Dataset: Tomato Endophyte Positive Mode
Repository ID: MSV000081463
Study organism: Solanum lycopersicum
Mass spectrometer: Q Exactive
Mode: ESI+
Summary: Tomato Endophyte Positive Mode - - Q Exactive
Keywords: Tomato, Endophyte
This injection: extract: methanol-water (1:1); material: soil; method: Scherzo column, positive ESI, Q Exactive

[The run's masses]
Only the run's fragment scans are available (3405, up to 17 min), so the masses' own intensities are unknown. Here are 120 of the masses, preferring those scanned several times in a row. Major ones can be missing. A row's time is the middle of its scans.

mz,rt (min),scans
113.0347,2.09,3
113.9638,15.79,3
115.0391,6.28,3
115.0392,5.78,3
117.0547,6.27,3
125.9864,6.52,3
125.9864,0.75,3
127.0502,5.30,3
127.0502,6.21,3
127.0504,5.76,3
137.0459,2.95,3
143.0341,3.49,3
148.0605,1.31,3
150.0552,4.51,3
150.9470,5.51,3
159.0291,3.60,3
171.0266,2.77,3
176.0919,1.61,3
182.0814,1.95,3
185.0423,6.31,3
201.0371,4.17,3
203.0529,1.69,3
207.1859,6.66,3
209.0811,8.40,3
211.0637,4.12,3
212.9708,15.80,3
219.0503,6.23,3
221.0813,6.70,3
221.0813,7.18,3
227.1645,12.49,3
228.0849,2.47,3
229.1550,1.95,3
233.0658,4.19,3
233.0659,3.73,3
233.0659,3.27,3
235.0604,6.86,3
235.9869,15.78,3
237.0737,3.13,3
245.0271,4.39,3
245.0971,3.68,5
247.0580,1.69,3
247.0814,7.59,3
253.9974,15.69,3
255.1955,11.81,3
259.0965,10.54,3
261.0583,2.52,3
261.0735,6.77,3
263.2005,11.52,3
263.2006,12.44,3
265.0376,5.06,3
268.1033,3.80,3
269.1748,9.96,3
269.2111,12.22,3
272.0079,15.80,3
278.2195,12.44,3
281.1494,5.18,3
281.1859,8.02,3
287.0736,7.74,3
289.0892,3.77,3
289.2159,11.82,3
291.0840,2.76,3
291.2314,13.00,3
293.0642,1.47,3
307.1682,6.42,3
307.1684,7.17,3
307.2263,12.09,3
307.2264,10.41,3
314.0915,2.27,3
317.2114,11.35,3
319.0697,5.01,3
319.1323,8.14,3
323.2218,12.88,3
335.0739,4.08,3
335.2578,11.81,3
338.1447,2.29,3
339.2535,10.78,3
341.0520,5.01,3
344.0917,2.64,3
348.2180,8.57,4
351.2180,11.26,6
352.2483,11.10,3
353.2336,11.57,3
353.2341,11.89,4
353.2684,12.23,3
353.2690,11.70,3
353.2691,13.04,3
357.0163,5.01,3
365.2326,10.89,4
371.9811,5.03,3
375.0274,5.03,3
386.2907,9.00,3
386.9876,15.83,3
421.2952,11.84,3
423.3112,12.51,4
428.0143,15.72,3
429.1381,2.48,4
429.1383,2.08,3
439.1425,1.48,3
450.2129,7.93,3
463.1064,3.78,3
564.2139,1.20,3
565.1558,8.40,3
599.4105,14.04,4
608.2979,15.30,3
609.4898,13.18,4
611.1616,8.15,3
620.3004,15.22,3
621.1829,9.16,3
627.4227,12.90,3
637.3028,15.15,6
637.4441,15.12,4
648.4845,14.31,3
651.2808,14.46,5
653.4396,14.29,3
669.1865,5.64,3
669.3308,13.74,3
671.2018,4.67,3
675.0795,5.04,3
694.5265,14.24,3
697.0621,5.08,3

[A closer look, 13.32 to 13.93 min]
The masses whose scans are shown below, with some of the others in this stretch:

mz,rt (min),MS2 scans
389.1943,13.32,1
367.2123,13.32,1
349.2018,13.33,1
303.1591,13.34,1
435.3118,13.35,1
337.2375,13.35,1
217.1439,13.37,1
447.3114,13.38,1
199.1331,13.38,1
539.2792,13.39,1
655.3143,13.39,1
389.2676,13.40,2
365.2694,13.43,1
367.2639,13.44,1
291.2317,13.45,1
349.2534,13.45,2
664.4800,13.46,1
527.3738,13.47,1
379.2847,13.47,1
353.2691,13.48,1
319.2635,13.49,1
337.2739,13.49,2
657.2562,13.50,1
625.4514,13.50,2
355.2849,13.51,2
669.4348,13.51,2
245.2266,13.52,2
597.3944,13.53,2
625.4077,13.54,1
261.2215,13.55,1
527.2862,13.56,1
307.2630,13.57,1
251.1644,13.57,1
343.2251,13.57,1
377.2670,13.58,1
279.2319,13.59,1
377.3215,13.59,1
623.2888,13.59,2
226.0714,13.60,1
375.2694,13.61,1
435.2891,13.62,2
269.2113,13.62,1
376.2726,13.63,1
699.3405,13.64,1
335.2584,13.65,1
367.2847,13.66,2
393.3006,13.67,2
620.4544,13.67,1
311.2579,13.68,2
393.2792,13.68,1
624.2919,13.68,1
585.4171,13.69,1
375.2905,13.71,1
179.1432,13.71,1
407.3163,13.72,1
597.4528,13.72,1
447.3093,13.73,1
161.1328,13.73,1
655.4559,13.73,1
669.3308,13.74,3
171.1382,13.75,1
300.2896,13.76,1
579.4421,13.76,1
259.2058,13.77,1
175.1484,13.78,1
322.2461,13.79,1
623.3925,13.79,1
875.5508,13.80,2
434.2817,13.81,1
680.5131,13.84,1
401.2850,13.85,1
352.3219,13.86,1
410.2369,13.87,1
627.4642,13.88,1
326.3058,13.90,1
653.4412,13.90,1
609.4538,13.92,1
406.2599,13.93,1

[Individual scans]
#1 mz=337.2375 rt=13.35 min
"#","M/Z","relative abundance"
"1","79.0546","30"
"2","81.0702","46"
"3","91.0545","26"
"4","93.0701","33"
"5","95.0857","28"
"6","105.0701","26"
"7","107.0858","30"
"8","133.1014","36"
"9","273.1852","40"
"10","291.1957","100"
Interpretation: A weak lead: FA 18:4;O2 ethyl ester, C20H32O4, [M+H]+. Estimated probability 0.55.
Annotated peaks:
291.1957 = C18H27O3+
273.1852 = C18H25O2+
133.1014 = C10H13+
107.0858 = C8H11+
105.0701 = C8H9+
95.0857 = C7H11+
93.0701 = C7H9+
91.0545 = C7H7+
81.0702 = C6H9+
79.0546 = C6H7+

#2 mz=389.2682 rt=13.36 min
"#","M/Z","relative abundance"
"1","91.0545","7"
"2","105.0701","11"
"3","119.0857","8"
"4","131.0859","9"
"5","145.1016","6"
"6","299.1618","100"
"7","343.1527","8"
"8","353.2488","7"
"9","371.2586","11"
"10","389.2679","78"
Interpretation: Best ion formula, uncertain: C24H37O4+. The call may need more than this one scan.

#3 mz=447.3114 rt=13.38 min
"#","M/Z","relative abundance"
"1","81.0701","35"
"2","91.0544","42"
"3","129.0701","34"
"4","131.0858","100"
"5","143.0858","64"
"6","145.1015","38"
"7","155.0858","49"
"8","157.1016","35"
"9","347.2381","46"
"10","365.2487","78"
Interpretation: The ion is C27H43O5+. Estimated probability 1.00.
Annotated peaks:
365.2487 = C25H33O2+
347.2381 = C25H31O+
157.1016 = C12H13+
155.0858 = C12H11+
145.1015 = C11H13+
143.0858 = C11H11+
131.0858 = C10H11+
129.0701 = C10H9+
91.0544 = C7H7+
81.0701 = C6H9+

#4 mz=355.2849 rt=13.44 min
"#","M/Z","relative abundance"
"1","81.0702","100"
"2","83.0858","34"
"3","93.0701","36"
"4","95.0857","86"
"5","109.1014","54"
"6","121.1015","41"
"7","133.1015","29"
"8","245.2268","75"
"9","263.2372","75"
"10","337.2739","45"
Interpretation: Likely formula C21H38O4 ([M+H]+, ion C21H39O4+). Estimated probability 0.96.
Annotated peaks:
337.2739 = C21H37O3+
263.2372 = C18H31O+
245.2268 = C18H29+
133.1015 = C10H13+
121.1015 = C9H13+
109.1014 = C8H13+
95.0857 = C7H11+
93.0701 = C7H9+
83.0858 = C6H11+
81.0702 = C6H9+

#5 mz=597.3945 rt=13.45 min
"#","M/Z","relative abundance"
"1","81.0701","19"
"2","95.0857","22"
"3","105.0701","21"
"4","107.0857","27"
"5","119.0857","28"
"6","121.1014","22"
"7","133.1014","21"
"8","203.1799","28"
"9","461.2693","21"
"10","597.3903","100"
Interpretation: Ranked ion formulas (unconfirmed): C40H53O4+ 0.84. The first would be C40H52O4 as [M+H]+. Under C40H53O4+: peaks explained: 461.2693 C30H37O4+, 203.1799 C15H23+, 133.1014 C10H13+, 121.1014 C9H13+, 119.0857 C9H11+, 107.0857 C8H11+, 105.0701 C8H9+, 95.0857 C7H11+, 81.0701 C6H9+. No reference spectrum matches.

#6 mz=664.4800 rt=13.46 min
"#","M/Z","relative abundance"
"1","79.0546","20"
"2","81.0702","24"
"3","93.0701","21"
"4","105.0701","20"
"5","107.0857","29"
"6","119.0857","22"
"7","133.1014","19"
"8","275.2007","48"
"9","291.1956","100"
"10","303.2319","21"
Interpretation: Likely formula C38H62O8 ([M+NH4]+, ion C38H66NO8+). This ion alone may not settle the call. Estimated probability 0.79.
Annotated peaks:
303.2319 = C20H31O2+
291.1956 = C18H27O3+
275.2007 = C18H27O2+
133.1014 = C10H13+
119.0857 = C9H11+
107.0857 = C8H11+
105.0701 = C8H9+
93.0701 = C7H9+
81.0702 = C6H9+
79.0546 = C6H7+

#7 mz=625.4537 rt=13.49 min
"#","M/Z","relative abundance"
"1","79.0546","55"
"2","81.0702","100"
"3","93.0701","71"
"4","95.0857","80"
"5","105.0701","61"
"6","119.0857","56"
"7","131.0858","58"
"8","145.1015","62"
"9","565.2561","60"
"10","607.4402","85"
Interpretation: Ranked ion formulas (unconfirmed): C32H65O11+ 0.63. The first would be C32H64O11 as [M+H]+. Under C32H65O11+: fragments: 607.4402 C32H63O10+, 145.1015 C11H13+, 131.0858 C10H11+, 119.0857 C9H11+, 105.0701 C8H9+, 95.0857 C7H11+, 93.0701 C7H9+, 81.0702 C6H9+, 79.0546 C6H7+. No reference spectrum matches.

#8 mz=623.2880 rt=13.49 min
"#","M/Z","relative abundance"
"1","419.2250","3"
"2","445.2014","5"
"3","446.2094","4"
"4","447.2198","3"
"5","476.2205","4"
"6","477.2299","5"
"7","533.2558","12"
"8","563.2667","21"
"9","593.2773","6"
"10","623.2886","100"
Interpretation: Likely formula C36H38N4O6 ([M+H]+, ion C36H39N4O6+). Estimated probability 0.93. Likely class: Tetrapyrroles and derivatives.
Annotated peaks:
623.2886 = precursor
593.2773 = C35H37N4O5+
563.2667 = C34H35N4O4+
533.2558 = C33H33N4O3+
477.2299 = C30H29N4O2+
447.2198 = C29H27N4O+

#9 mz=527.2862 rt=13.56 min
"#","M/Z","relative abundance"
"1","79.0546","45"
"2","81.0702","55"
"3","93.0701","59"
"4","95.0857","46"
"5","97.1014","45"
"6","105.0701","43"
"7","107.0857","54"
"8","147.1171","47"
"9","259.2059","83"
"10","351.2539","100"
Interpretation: The ion is C27H43O10+. Estimated probability 0.99.
Annotated peaks:
351.2539 = C21H35O4+
259.2059 = C18H27O+
147.1171 = C11H15+
107.0857 = C8H11+
105.0701 = C8H9+
97.1014 = C7H13+
95.0857 = C7H11+
93.0701 = C7H9+
81.0702 = C6H9+
79.0546 = C6H7+

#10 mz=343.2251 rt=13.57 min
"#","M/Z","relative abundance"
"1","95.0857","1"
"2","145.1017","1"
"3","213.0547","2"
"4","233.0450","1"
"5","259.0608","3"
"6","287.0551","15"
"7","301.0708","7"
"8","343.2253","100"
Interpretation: The ion is C20H32NaO3+. This ion alone may not settle the call.

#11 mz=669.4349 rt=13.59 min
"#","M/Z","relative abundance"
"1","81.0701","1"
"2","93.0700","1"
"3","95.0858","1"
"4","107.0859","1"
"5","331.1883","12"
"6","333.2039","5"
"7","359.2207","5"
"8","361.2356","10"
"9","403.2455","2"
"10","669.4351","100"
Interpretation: Elutes with scan 6, and together they fit one molecule, C38H62O8, as [M+NH4]+ there and [M+Na]+ here. The ion is then C38H62NaO8+.
Annotated peaks:
669.4351 = precursor
403.2455 = C22H36NaO5+
361.2356 = C20H34NaO4+
333.2039 = C18H30NaO4+
331.1883 = C18H28NaO4+
107.0859 = C8H11+
95.0858 = C7H11+
93.0700 = C7H9+
81.0701 = C6H9+

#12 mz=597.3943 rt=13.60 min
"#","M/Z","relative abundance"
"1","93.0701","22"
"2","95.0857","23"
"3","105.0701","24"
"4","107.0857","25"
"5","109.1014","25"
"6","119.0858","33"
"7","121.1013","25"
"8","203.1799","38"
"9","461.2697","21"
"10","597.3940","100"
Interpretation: Best ion formula, uncertain: C40H53O4+. Estimated probability 0.78.
Annotated peaks:
597.3940 = precursor
461.2697 = C30H37O4+
203.1799 = C15H23+
121.1013 = C9H13+
119.0858 = C9H11+
109.1014 = C8H13+
107.0857 = C8H11+
105.0701 = C8H9+
95.0857 = C7H11+
93.0701 = C7H9+

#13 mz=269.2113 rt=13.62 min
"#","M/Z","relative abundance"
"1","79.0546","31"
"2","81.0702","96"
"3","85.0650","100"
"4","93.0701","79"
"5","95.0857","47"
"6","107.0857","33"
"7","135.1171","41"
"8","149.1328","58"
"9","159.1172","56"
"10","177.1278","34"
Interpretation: Best ion formula, uncertain: C16H29O3+. Estimated probability 0.86.
Annotated peaks:
149.1328 = C11H17+
135.1171 = C10H15+
107.0857 = C8H11+
95.0857 = C7H11+
93.0701 = C7H9+
85.0650 = C5H9O+
81.0702 = C6H9+
79.0546 = C6H7+

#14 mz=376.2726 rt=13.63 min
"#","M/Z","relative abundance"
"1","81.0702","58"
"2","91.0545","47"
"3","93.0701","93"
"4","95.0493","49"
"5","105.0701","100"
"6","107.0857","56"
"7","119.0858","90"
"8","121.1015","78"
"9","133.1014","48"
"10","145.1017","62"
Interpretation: Fragments with one fitting formula: 145.1017 C11H13+, 133.1014 C10H13+, 121.1015 C9H13+, 119.0858 C9H11+, 107.0857 C8H11+, 105.0701 C8H9+, 95.0493 C6H7O+, 93.0701 C7H9+, 91.0545 C7H7+, 81.0702 C6H9+. Formula: undetermined. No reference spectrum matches.

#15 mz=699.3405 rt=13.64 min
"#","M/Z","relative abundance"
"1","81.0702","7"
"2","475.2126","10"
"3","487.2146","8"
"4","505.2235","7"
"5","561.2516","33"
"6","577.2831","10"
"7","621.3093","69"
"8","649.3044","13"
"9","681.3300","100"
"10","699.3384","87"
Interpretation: Neutral losses: H2O to 681.3300. Fragments with one fitting formula: 81.0702 C6H9+. Formula: undetermined. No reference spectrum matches.

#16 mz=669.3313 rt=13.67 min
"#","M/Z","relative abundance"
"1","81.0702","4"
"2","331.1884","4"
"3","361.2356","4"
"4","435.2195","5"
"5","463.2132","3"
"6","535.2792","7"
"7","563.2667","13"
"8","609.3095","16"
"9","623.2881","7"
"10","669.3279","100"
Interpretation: Neutral losses: C2H6O to 623.2881, C2H4O2 to 609.3095. Fragments with one fitting formula: 81.0702 C6H9+. Formula: undetermined. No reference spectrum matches.

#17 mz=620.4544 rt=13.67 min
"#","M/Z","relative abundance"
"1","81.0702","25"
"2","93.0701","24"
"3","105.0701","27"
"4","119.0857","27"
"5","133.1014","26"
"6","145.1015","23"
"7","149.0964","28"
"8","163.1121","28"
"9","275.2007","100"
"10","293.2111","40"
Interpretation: Best ion formula, uncertain: C36H62NO7+. Estimated probability 0.81.
Annotated peaks:
293.2111 = C18H29O3+
275.2007 = C18H27O2+
163.1121 = C11H15O+
149.0964 = C10H13O+
145.1015 = C11H13+
133.1014 = C10H13+
119.0857 = C9H11+
105.0701 = C8H9+
93.0701 = C7H9+
81.0702 = C6H9+

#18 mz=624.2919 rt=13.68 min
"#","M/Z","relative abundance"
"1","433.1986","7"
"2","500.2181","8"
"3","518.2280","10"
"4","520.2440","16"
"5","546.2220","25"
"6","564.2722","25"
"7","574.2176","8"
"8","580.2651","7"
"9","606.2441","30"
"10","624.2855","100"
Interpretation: Neutral losses: C2H4O2 to 564.2722. Formula: undetermined. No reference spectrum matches.

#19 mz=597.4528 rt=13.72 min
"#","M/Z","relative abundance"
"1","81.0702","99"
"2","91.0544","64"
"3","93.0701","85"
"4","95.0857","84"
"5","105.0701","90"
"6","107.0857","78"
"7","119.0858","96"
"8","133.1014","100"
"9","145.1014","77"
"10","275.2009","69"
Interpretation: Precursor ion composition C38H61O5+; no structure assigned.
Annotated peaks:
275.2009 = C18H27O2+
145.1014 = C11H13+
133.1014 = C10H13+
119.0858 = C9H11+
107.0857 = C8H11+
105.0701 = C8H9+
95.0857 = C7H11+
93.0701 = C7H9+
91.0544 = C7H7+
81.0702 = C6H9+

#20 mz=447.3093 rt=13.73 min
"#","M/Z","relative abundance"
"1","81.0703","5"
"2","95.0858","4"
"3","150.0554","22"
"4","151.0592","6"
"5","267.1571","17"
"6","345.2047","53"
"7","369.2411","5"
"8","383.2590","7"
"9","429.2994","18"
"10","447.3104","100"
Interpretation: Likely formula C25H44O5 ([M+Na]+, ion C25H44NaO5+). Estimated probability 0.82.
Annotated peaks:
447.3104 = precursor
429.2994 = C25H42NaO4+
345.2047 = C19H30NaO4+
267.1571 = C13H24NaO4+
95.0858 = C7H11+
81.0703 = C6H9+

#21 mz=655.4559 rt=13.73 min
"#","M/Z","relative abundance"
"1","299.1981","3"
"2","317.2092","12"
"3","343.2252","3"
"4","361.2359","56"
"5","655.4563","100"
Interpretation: Ranked ion formulas (unconfirmed): C38H64NaO7+ 0.21. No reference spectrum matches.

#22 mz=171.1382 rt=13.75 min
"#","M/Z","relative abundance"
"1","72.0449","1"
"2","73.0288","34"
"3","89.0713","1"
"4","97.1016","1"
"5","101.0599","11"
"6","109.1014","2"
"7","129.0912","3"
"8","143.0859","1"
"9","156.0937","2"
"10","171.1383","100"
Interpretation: A weak lead: FA 10:1, C10H18O2, [M+H]+. Estimated probability 0.52.
Annotated peaks:
171.1383 = precursor
129.0912 = C7H13O2+
109.1014 = C8H13+
101.0599 = C5H9O2+
73.0288 = C3H5O2+

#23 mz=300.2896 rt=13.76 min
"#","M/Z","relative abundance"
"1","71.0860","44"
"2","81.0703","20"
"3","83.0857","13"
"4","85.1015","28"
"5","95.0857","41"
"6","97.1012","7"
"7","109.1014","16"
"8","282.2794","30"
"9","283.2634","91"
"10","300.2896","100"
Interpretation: Likely Palmitoylethanolamide, CCCCCCCCCCCCCCCC(=O)NCCO or a close isomer (C18H37NO2, [M+H]+). Estimated probability 0.75. Likely class: Organonitrogen compounds.
Annotated peaks:
300.2896 = precursor
283.2634 = C18H35O2+
282.2794 = C18H36NO+
109.1014 = C8H13+
97.1012 = C7H13+
95.0857 = C7H11+
85.1015 = C6H13+
83.0857 = C6H11+
81.0703 = C6H9+
71.0860 = C5H11+

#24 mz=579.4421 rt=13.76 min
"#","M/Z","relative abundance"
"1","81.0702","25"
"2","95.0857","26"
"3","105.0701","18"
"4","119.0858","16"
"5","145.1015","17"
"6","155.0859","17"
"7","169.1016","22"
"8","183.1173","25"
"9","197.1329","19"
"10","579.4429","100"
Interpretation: Precursor ion composition C38H59O4+; no structure assigned.
Annotated peaks:
579.4429 = precursor
197.1329 = C15H17+
183.1173 = C14H15+
169.1016 = C13H13+
155.0859 = C12H11+
145.1015 = C11H13+
119.0858 = C9H11+
105.0701 = C8H9+
95.0857 = C7H11+
81.0702 = C6H9+

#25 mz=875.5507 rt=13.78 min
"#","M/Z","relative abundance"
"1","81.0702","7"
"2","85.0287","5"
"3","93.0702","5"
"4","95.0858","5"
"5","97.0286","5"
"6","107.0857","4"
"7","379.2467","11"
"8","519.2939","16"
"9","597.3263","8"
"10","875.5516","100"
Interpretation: Likely formula C47H80O13 ([M+Na]+, ion C47H80NaO13+). Estimated probability 0.74.
Annotated peaks:
875.5516 = precursor
379.2467 = C20H36NaO5+
107.0857 = C8H11+
97.0286 = C5H5O2+
95.0858 = C7H11+
93.0702 = C7H9+
85.0287 = C4H5O2+
81.0702 = C6H9+

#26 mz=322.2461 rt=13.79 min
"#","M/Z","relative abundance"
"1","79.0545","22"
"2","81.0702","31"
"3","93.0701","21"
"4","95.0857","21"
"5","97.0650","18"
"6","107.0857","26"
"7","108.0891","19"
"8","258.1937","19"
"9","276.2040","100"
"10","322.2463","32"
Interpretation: The ion is C20H33O3+. The selected precursor is its M+1 isotope peak. Estimated probability 0.98.

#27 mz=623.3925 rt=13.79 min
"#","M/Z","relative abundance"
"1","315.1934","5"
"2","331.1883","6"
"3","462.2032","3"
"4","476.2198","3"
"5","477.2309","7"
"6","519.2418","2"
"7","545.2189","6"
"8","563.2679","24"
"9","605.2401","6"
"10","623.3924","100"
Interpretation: Best ion formula, uncertain: C36H56NaO7+. This ion alone may not settle the call.

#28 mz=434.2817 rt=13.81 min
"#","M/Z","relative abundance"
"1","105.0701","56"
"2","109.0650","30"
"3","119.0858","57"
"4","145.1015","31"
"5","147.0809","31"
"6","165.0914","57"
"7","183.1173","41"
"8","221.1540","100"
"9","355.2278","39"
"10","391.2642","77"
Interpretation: Fragments with one fitting formula: 145.1015 C11H13+, 119.0858 C9H11+, 109.0650 C7H9O+, 105.0701 C8H9+. Ranked ion formulas (unconfirmed): C25H41NO3P+ 0.18. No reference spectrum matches.

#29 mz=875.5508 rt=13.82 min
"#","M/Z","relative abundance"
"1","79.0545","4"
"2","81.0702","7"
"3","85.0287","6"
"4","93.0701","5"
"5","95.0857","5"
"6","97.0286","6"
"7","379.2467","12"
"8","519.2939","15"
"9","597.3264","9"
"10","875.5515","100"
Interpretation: Likely formula C47H80O13 ([M+Na]+, ion C47H80NaO13+). Estimated probability 0.74.
Annotated peaks:
875.5515 = precursor
97.0286 = C5H5O2+
95.0857 = C7H11+
93.0701 = C7H9+
85.0287 = C4H5O2+
81.0702 = C6H9+
79.0545 = C6H7+

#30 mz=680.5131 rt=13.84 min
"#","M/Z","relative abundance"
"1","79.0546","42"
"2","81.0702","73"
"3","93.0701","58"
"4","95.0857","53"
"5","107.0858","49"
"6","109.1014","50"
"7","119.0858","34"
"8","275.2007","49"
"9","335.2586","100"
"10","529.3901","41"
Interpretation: Best ion formula, uncertain: C39H70NO8+. Estimated probability 0.63.
Annotated peaks:
335.2586 = C21H35O3+
275.2007 = C18H27O2+
119.0858 = C9H11+
109.1014 = C8H13+
107.0858 = C8H11+
95.0857 = C7H11+
93.0701 = C7H9+
81.0702 = C6H9+
79.0546 = C6H7+

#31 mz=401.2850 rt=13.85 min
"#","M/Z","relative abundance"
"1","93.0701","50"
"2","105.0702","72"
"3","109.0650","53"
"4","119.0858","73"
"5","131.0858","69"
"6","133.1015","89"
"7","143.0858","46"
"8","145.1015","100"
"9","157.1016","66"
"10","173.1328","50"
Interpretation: Ranked ion formulas (unconfirmed): C29H37O+ 0.75. Under C29H37O+: fragments: 173.1328 C13H17+, 157.1016 C12H13+, 145.1015 C11H13+, 143.0858 C11H11+, 133.1015 C10H13+, 131.0858 C10H11+, 119.0858 C9H11+, 109.0650 C7H9O+, 105.0702 C8H9+, 93.0701 C7H9+. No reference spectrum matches.

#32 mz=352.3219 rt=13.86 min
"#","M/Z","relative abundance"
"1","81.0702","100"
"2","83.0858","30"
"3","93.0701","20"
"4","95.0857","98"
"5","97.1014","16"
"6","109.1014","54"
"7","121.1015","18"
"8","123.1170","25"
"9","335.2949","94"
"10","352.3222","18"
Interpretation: A weak lead: FA 22:3, C22H38O2, [M+NH4]+. Estimated probability 0.55.
Annotated peaks:
352.3222 = precursor
335.2949 = C22H39O2+
123.1170 = C9H15+
121.1015 = C9H13+
109.1014 = C8H13+
97.1014 = C7H13+
95.0857 = C7H11+
93.0701 = C7H9+
83.0858 = C6H11+
81.0702 = C6H9+

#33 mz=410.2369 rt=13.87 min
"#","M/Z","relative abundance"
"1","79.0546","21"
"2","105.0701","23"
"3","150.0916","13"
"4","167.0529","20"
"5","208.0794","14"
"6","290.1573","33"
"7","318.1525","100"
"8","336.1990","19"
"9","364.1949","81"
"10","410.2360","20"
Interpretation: Neutral losses: C2H6O to 364.1949. Fragments with one fitting formula: 150.0916 C9H12NO+, 105.0701 C8H9+, 79.0546 C6H7+. Ranked ion formulas (unconfirmed): C22H36NO4S+ 0.31. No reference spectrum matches.

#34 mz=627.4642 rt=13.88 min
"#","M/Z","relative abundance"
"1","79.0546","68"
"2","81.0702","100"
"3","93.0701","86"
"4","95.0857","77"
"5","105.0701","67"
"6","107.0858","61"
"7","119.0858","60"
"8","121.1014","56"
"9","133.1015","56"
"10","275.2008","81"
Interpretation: Best ion formula, uncertain: C39H63O6+. Estimated probability 0.76.
Annotated peaks:
275.2008 = C18H27O2+
133.1015 = C10H13+
121.1014 = C9H13+
119.0858 = C9H11+
107.0858 = C8H11+
105.0701 = C8H9+
95.0857 = C7H11+
93.0701 = C7H9+
81.0702 = C6H9+
79.0546 = C6H7+

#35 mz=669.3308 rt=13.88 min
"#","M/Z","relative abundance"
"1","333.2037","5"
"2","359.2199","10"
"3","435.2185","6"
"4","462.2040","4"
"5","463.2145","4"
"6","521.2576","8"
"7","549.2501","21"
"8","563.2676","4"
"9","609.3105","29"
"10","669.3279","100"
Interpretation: Neutral losses: C2H4O2 to 609.3105. Formula: undetermined. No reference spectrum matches.

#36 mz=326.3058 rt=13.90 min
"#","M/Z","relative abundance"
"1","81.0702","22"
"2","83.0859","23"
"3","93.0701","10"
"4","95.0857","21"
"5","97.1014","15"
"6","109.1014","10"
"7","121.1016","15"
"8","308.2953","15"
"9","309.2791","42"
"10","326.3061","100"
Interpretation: A weak lead: NAE 18:1, C20H39NO2, [M+H]+. Estimated probability 0.53.
Annotated peaks:
326.3061 = precursor
309.2791 = C20H37O2+
308.2953 = C20H38NO+
121.1016 = C9H13+
109.1014 = C8H13+
97.1014 = C7H13+
95.0857 = C7H11+
93.0701 = C7H9+
83.0859 = C6H11+
81.0702 = C6H9+

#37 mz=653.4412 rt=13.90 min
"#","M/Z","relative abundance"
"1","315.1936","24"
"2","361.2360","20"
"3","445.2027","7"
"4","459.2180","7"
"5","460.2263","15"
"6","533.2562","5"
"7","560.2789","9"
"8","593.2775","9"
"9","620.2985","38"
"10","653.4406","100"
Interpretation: Best ion formula, uncertain: C40H61O7+.

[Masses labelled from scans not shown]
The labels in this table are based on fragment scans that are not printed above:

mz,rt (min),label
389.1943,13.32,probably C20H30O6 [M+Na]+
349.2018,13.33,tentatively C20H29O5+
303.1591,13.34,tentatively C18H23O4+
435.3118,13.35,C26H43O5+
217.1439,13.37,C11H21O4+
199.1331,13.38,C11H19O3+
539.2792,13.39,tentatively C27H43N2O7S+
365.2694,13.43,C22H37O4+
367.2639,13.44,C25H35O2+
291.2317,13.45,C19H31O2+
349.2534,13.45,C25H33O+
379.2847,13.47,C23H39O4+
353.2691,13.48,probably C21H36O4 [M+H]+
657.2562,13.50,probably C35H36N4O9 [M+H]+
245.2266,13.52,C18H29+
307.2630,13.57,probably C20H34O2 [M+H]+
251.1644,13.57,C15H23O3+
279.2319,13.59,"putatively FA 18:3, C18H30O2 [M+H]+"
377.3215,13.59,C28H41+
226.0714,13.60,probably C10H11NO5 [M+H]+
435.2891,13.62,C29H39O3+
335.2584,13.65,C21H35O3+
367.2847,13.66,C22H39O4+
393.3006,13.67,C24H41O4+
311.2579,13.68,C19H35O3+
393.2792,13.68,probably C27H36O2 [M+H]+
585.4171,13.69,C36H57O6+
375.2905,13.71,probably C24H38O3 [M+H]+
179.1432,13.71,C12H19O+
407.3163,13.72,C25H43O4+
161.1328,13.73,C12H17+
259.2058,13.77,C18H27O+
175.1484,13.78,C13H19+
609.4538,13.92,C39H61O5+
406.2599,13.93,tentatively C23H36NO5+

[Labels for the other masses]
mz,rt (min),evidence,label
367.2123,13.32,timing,probably [M+H]+ of the molecule that gives 389.1943 (C20H30O6)
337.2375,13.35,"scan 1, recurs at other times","tentatively FA 18:4;O2 ethyl ester, C20H32O4 [M+H]+ (perhaps background, or a peak's tail)"
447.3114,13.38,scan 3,C27H43O5+
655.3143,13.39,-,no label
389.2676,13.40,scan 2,tentatively C24H37O4+
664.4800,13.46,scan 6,probably C38H62O8 [M+NH4]+
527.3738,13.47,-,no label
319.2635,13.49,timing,probably [M+H-2H2O]+ of the molecule that gives 355.2849 (C21H38O4)
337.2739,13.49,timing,probably [M+H-H2O]+ of the molecule that gives 355.2849 (C21H38O4)
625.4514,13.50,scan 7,no label
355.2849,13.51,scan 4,probably C21H38O4 [M+H]+
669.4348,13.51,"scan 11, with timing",probably [M+Na]+ of the molecule that gives 664.4800 (C38H62O8)
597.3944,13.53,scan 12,tentatively C40H53O4+
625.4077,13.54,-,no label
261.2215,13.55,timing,probably [M+H-H2O]+ of the molecule that gives 279.2319 (putatively FA 18:3)
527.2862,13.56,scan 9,C27H43O10+
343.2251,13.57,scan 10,probably C20H32NaO3+
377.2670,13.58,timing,probably [M+Na]+ of the molecule that gives 355.2849 (C21H38O4)
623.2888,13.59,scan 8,probably C36H38N4O6 [M+H]+
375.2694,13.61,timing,probably [M+H-H2O]+ of the molecule that gives 393.2792 (C27H36O2)
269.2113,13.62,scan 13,tentatively C16H29O3+
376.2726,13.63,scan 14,no label
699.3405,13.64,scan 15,no label
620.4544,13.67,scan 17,tentatively C36H62NO7+
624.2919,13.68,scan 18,no label
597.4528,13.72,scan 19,C38H61O5+
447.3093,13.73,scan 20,probably C25H44O5 [M+Na]+
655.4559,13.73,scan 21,no label
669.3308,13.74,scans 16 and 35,no label
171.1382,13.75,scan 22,"tentatively FA 10:1, C10H18O2 [M+H]+"
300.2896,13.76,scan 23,"likely Palmitoylethanolamide or an isomer, C18H37NO2 [M+H]+"
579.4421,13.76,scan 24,C38H59O4+
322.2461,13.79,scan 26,perhaps an isotope peak of C20H33O3+
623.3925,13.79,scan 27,tentatively C36H56NaO7+
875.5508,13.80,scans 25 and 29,probably C47H80O13 [M+Na]+
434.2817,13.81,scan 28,no label
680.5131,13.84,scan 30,tentatively C39H70NO8+
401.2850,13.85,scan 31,no label
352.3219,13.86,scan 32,"tentatively FA 22:3, C22H38O2 [M+NH4]+"
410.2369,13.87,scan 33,no label
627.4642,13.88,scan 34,tentatively C39H63O6+
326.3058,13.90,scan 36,"tentatively NAE 18:1, C20H39NO2 [M+H]+"
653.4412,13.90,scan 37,tentatively C40H61O7+

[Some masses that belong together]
- At 13.32 min, 2 masses probably come from one molecule, C20H30O6: 389.1943 [M+Na]+ and 367.2123 [M+H]+.
- At 13.46 min, 2 masses probably come from one molecule, C38H62O8: 664.4800 [M+NH4]+ and 669.4348 [M+Na]+.
- At 13.51 min, 4 masses probably come from one molecule, C21H38O4: 355.2849 [M+H]+, 377.2670 [M+Na]+, 337.2739 [M+H-H2O]+ and 319.2635 [M+H-2H2O]+.
- At 13.59 min, 2 masses probably come from one molecule, putatively FA 18:3 (C18H30O2): 279.2319 [M+H]+ and 261.2215 [M+H-H2O]+.
- At 13.68 min, 2 masses probably come from one molecule, C27H36O2: 393.2792 [M+H]+ and 375.2694 [M+H-H2O]+.